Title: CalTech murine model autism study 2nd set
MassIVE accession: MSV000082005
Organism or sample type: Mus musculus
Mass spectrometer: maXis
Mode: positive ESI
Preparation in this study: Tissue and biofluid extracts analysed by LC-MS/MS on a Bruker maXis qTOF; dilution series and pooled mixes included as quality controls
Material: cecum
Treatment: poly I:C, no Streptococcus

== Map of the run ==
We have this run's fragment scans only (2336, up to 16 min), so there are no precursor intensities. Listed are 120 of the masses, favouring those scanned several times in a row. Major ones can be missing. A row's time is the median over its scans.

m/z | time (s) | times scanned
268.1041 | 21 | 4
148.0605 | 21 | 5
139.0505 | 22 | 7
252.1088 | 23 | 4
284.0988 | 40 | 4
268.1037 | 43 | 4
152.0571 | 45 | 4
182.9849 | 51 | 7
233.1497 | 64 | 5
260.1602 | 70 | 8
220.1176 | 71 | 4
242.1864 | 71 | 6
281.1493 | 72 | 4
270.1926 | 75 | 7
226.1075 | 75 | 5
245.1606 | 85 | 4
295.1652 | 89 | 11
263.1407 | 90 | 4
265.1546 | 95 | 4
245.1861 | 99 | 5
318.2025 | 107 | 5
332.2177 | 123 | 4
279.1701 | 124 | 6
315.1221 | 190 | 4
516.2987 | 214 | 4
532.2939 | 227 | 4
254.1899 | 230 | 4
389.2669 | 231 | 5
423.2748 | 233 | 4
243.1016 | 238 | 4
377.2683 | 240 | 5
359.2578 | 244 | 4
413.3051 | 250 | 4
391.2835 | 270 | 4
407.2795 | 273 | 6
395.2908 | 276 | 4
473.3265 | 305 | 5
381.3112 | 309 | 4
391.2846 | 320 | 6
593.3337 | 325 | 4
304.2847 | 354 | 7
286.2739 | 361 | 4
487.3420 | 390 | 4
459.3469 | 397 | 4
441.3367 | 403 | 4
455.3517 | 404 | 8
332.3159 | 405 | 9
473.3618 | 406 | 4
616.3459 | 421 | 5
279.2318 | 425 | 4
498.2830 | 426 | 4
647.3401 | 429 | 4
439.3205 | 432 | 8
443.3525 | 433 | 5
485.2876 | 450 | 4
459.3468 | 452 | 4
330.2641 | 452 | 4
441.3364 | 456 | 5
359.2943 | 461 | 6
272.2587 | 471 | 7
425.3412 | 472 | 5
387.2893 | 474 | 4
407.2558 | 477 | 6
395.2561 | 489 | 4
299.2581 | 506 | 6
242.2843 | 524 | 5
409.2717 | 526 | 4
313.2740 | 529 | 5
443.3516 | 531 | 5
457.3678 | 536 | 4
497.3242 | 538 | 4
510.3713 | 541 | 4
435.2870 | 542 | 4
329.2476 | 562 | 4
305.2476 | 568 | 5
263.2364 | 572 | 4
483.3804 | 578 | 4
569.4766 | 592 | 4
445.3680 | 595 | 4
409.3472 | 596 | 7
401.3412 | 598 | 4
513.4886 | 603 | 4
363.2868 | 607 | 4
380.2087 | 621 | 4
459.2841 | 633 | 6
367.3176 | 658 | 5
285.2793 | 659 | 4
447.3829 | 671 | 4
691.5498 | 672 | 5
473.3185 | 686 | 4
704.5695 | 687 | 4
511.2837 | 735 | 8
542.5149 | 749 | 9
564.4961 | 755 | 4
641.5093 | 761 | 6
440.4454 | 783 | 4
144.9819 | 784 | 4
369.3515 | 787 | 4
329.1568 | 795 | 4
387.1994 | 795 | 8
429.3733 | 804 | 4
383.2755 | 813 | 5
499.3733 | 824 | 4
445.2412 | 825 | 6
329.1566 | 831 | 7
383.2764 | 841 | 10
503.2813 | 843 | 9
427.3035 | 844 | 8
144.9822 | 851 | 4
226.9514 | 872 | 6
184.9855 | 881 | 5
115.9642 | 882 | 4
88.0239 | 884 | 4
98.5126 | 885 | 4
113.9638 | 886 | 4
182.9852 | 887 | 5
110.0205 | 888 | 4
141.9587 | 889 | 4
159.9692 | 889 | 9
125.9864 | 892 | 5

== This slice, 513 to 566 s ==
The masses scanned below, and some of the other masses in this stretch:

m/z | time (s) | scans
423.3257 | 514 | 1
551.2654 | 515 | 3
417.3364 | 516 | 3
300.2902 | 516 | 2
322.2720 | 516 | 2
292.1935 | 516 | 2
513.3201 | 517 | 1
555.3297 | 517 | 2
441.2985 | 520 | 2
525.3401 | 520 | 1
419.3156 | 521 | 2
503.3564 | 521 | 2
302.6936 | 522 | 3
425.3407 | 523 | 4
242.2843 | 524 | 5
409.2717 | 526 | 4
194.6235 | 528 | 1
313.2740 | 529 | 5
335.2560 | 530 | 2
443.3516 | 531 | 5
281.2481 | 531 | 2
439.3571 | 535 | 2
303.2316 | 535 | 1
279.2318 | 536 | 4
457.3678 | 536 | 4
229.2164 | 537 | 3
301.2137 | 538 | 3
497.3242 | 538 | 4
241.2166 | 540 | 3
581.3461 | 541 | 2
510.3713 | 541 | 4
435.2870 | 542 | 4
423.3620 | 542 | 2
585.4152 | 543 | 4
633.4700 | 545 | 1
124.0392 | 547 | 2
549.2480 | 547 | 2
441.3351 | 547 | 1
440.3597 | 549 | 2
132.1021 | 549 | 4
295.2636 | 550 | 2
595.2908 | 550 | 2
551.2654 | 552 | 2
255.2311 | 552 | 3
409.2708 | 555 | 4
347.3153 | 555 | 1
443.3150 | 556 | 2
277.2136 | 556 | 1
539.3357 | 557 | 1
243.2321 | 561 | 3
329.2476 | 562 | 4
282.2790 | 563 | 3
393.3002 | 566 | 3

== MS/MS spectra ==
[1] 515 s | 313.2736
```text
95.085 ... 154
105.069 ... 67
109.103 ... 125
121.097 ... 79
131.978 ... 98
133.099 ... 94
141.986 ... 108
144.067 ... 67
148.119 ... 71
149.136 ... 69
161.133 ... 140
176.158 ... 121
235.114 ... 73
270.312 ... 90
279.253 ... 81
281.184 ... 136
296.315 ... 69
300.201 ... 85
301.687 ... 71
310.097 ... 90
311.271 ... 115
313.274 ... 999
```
Ion formula probably C19H37O3+.

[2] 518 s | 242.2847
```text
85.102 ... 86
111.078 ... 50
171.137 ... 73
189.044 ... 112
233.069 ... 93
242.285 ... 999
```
Ion formula probably C16H36N+.

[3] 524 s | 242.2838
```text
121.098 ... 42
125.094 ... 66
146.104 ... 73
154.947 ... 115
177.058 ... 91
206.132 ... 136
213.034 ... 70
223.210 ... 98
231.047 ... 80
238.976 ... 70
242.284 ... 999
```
Ion formula probably C16H36N+.

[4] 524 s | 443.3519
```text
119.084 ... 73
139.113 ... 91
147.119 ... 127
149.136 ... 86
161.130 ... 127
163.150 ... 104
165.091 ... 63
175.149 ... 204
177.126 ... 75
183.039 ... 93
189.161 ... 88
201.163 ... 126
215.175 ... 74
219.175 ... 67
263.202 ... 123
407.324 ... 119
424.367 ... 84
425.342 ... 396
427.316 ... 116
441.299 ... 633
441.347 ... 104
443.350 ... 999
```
The ion is C29H47O3+.

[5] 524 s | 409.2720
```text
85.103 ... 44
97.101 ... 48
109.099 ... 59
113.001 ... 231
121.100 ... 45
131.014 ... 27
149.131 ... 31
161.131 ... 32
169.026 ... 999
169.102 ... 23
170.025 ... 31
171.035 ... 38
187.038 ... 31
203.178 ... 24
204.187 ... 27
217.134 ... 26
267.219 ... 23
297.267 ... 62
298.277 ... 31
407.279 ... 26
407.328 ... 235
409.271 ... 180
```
C20H42O6P+; most likely C20H41O6P as [M+H]+. No structure assigned. This scan alone may not settle the call.
Peak assignments: m/z 97.101 C7H13+; m/z 169.026 C4H10O5P+; m/z 409.271 C20H42O6P+ precursor
Candidates for C20H41O6P [M+H]+, with the chance of each: CCCCCCCCCCCCCCCC1OCC(COP(=O)(O)OC)O1 (in silico), p=0.14; none of these, p=0.86

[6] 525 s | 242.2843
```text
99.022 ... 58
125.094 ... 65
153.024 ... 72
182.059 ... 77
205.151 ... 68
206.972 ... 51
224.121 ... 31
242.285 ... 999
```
Ion formula probably C16H36N+.

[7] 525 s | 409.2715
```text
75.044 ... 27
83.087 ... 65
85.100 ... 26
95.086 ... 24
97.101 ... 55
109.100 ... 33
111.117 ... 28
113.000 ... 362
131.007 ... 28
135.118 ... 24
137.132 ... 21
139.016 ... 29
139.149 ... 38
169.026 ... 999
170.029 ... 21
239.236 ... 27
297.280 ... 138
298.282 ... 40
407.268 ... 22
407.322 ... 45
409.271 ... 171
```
Ion formula probably C20H42O6P+.
Peak assignments: m/z 97.101 C7H13+; m/z 113.000 CH6O4P+; m/z 169.026 C4H10O5P+; m/z 297.280 C19H37O2+; m/z 409.271 C20H42O6P+ precursor
Candidates for C20H41O6P [M+H]+, with the chance of each: CCCCCCCCCCCCCCCC1OCC(COP(=O)(O)OC)O1 (in silico), p=0.16; none of these, p=0.84

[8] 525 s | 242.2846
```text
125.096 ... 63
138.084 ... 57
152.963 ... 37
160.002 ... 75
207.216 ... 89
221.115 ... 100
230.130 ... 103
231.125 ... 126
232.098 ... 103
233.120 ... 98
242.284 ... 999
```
Ion formula probably C16H36N+.

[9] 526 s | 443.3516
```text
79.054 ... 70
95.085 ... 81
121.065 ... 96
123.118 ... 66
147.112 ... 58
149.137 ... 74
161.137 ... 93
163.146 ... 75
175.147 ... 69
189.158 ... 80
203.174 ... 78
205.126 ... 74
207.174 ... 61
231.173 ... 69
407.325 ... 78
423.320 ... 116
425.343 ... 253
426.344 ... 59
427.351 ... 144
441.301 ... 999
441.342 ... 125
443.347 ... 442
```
The ion is C29H47O3+. Some main peaks are unassigned, so the spectrum may be mixed.

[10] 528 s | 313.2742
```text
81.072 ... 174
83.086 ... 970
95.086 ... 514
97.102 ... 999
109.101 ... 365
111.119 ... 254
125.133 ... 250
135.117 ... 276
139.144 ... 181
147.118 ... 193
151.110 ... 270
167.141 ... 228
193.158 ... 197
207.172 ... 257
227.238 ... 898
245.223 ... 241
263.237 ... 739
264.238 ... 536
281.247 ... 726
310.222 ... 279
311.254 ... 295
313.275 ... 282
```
The ion is C19H37O3+. This scan alone may not settle the call.

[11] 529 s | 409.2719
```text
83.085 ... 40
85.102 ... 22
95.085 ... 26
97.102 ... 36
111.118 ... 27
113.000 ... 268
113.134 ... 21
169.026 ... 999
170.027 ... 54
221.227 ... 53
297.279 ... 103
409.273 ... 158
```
Ion formula probably C20H42O6P+.
Peak assignments: m/z 83.085 C6H11+; m/z 113.000 CH6O4P+; m/z 169.026 C4H10O5P+; m/z 221.227 C16H29+; m/z 297.279 C19H37O2+; m/z 409.273 C20H42O6P+ precursor
Candidates for C20H41O6P [M+H]+, with the chance of each: CCCCCCCCCCCCCCCC1OCC(COP(=O)(O)OC)O1 (in silico), p=0.16; none of these, p=0.84

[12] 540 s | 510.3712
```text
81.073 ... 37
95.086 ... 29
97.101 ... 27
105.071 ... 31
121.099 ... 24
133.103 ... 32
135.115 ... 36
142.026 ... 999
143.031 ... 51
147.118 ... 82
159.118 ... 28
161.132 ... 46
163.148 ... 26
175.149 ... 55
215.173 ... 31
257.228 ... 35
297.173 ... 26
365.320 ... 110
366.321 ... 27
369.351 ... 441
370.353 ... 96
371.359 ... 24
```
C29H52NO4P, [M+H]+: CC(C)CCCC(C)C1CCC2C3CC=C4CC(OP(=O)(O)OCCN)CCC4(C)C3CCC12C or an isomer (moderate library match).
Peak assignments: m/z 95.086 C7H11+; m/z 97.101 C7H13+; m/z 105.071 C8H9+; m/z 142.026 C2H9NO4P+; m/z 159.118 C12H15+; m/z 161.132 C12H17+; m/z 163.148 C12H19+; m/z 369.351 C27H45+

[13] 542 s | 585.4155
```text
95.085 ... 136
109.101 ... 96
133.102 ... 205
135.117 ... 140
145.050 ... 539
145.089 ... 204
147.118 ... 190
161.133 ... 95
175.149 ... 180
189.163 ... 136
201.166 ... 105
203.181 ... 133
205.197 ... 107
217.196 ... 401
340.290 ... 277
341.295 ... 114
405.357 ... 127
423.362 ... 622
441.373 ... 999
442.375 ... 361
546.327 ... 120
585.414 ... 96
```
Ion formula probably C36H57O6+.
Peak assignments: m/z 95.085 C7H11+; m/z 109.101 C8H13+; m/z 133.102 C10H13+; m/z 135.117 C10H15+; m/z 145.050 C6H9O4+; m/z 147.118 C11H15+; m/z 161.133 C12H17+; m/z 175.149 C13H19+; m/z 217.196 C16H25+; m/z 405.357 C23H49O5+; m/z 423.362 C30H47O+; m/z 441.373 C30H49O2+; m/z 585.414 C36H57O6+ precursor

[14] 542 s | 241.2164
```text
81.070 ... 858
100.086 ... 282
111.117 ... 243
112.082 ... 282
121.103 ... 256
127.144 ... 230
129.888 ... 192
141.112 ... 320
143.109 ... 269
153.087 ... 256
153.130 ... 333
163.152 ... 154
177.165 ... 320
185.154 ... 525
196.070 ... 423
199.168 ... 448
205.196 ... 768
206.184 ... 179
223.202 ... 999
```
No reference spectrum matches. Formula: undetermined. Losses from the precursor: 2 H2O to 205.196, C4H8 to 185.154. By mass alone: 111.117 C8H15+, 81.070 C6H9+.

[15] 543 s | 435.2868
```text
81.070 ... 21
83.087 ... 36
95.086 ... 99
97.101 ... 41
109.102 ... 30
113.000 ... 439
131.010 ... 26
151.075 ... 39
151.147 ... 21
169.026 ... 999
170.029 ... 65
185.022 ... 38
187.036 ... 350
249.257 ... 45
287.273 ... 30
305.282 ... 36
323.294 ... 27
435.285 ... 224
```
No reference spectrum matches. Formula candidates: C22H44O6P+ 0.67; C27H40NaO3+ 0.11. Top candidate: [M+H]+ of C22H43O6P. Assuming C22H44O6P+: peaks explained: 187.036 C4H12O6P+, 169.026 C4H10O5P+, 113.000 CH6O4P+, 97.101 C7H13+, 95.086 C7H11+.

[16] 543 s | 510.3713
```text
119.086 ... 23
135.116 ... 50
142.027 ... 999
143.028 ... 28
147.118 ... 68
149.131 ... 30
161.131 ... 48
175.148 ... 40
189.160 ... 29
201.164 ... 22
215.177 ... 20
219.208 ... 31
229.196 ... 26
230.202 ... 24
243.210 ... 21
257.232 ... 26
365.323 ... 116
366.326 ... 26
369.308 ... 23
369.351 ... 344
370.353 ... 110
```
Tentatively CC(C)CCCC(C)C1CCC2C3CC=C4CC(OP(=O)(O)OCCN)CCC4(C)C3CCC12C or a related isomer (C29H52NO4P, [M+H]+). This scan alone may not settle the call.
Peak assignments: m/z 135.116 C10H15+; m/z 142.027 C2H9NO4P+; m/z 369.351 C27H45+
Candidates for C29H52NO4P [M+H]+, with the chance of each: CC(C)CCCC(C)C1CCC2C3CC=C4CC(OP(=O)(O)OCCN)CCC4(C)C3CCC12C, p=0.13; none of these, p=0.87

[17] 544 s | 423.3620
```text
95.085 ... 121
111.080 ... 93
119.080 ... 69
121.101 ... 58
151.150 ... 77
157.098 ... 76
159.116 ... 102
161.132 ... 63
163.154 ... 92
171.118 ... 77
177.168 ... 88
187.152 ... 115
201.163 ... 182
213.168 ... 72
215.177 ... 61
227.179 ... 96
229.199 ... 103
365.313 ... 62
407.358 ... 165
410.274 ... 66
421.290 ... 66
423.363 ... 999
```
Ion formula probably C30H47O+.

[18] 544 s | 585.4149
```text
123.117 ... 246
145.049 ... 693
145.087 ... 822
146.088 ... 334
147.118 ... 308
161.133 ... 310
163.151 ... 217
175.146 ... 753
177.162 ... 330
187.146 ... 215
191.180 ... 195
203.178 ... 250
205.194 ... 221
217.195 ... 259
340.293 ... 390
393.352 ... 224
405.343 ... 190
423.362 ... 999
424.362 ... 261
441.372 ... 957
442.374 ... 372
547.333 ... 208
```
Ion formula probably C36H57O6+. This scan alone may not settle the call.

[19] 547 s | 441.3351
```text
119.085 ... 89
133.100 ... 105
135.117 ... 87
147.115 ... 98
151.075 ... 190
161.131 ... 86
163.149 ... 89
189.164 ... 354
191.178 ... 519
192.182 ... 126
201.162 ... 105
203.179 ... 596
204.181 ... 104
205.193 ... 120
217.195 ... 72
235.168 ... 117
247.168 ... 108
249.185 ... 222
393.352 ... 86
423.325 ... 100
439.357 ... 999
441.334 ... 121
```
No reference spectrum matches. Formula: undetermined. By mass alone: 163.149 C12H19+, 135.117 C10H15+, 119.085 C9H11+.

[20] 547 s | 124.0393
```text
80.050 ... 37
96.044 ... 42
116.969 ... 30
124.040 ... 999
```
C6H6NO2+; most likely C6H5NO2 as [M+H]+. No structure assigned.
Peak assignments: m/z 80.050 C5H6N+ loss of CO2; m/z 96.044 C5H6NO+ loss of CO; m/z 124.040 C6H6NO2+ precursor
Candidates for C6H5NO2 [M+H]+, with the chance of each: nicotinic acid, O=C(O)c1cccnc1, p=0.48; Isonicotinic acid, O=C(O)c1ccncc1, p=0.21; Picolinic acid, O=C(O)c1ccccn1, p=0.04; none of these, p=0.27

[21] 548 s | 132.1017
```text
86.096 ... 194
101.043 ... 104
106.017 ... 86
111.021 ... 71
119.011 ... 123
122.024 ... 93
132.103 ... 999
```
C6H14NO2+; most likely C6H13NO2 as [M+H]+. No structure assigned.

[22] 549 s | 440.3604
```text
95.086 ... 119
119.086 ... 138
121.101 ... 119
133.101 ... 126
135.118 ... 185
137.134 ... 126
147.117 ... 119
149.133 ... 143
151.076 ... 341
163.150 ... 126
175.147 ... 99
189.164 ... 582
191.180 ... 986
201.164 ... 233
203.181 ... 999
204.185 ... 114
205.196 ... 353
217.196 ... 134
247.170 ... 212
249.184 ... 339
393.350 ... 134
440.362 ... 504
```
The ion is C30H47O2+. The selected precursor is its M+1 isotope peak.

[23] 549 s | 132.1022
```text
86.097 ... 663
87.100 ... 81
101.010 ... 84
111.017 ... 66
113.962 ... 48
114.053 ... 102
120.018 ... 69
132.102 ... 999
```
Tentatively Leucine, CC(C)CC(N)C(=O)O or a related isomer (C6H13NO2, [M+H]+). This scan alone may not settle the call.
Peak assignments: m/z 86.097 C5H12N+ loss of CH2O2; m/z 132.102 C6H14NO2+ precursor

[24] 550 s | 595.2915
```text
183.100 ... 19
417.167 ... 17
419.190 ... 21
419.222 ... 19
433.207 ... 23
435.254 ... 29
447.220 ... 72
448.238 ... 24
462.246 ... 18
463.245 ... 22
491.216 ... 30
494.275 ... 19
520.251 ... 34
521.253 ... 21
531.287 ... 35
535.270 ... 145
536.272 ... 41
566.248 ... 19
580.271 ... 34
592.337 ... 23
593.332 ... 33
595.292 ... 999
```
Ion formula probably C35H39N4O5+.
Peak assignments: m/z 183.100 C8H13N3O2+•; m/z 417.167 C24H23N3O4+•; m/z 447.220 C31H29NO2+•; m/z 448.238 C30H30N3O+; m/z 463.245 C27H33N3O4+•; m/z 520.251 C34H34NO4+ loss of CH5N3O; m/z 535.270 C33H35N4O3+ loss of C2H4O2; m/z 595.292 C35H39N4O5+ precursor

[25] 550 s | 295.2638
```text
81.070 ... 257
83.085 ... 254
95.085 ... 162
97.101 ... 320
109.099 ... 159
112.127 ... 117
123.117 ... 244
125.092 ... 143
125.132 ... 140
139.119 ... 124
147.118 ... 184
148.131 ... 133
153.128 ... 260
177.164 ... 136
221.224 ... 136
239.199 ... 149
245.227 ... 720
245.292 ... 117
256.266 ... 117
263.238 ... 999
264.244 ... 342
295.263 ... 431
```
Ion formula probably C19H35O2+.
Peak assignments: m/z 81.070 C6H9+; m/z 83.085 C6H11+; m/z 95.085 C7H11+; m/z 97.101 C7H13+; m/z 123.117 C9H15+; m/z 125.132 C9H17+; m/z 153.128 C10H17O+; m/z 177.164 C13H21+; m/z 245.227 C18H29+; m/z 295.263 C19H35O2+ precursor

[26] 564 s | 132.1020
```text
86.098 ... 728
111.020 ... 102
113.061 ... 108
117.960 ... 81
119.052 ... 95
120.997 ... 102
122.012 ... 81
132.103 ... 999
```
The ion is C6H14NO2+.

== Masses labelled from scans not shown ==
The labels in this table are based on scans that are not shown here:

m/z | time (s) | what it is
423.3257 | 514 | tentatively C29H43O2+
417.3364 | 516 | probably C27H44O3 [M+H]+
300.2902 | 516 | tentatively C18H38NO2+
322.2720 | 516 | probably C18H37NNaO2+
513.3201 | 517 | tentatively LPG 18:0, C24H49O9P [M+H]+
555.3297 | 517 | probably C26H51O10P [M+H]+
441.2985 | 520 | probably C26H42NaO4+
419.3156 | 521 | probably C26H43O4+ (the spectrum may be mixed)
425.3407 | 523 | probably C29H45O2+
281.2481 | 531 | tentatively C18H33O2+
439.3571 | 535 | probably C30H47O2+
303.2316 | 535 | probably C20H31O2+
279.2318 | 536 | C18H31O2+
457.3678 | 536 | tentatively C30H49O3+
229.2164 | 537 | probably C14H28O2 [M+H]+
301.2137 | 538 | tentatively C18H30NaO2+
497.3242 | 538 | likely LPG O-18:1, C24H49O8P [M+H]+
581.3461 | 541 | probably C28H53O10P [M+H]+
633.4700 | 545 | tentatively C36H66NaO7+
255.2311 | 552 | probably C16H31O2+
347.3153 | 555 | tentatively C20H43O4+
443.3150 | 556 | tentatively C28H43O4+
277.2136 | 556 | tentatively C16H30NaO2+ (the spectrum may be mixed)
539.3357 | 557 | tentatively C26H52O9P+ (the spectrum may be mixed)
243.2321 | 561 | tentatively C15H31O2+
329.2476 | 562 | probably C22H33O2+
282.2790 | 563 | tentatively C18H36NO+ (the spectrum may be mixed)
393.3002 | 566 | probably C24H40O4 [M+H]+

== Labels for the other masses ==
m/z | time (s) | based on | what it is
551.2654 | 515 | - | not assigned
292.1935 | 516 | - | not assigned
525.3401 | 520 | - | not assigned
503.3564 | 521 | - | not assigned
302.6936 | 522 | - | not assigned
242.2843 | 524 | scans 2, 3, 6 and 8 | tentatively C16H36N+
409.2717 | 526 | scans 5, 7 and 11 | probably C20H41O6P [M+H]+
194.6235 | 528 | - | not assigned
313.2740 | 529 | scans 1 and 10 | tentatively C19H37O3+
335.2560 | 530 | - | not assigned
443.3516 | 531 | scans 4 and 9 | probably C29H47O3+
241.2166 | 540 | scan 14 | not assigned
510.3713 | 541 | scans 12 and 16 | tentatively CC(C)CCCC(C)C1CCC2C3CC=C4CC(OP(=O)(O)OCCN)CCC4(C)C3CCC12C or an isomer, C29H52NO4P [M+H]+
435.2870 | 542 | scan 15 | not assigned
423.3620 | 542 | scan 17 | tentatively C30H47O+
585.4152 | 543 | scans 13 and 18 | tentatively C36H57O6+
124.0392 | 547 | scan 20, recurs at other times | probably C6H5NO2 [M+H]+ (perhaps background, or a peak's tail)
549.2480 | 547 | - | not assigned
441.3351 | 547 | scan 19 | not assigned
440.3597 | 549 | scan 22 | perhaps an isotope peak of C30H47O2+
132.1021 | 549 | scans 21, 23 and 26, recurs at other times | tentatively Leucine or an isomer, C6H13NO2 [M+H]+ (perhaps background, or a peak's tail)
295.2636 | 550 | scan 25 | tentatively C19H35O2+
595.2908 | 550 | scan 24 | tentatively C35H39N4O5+
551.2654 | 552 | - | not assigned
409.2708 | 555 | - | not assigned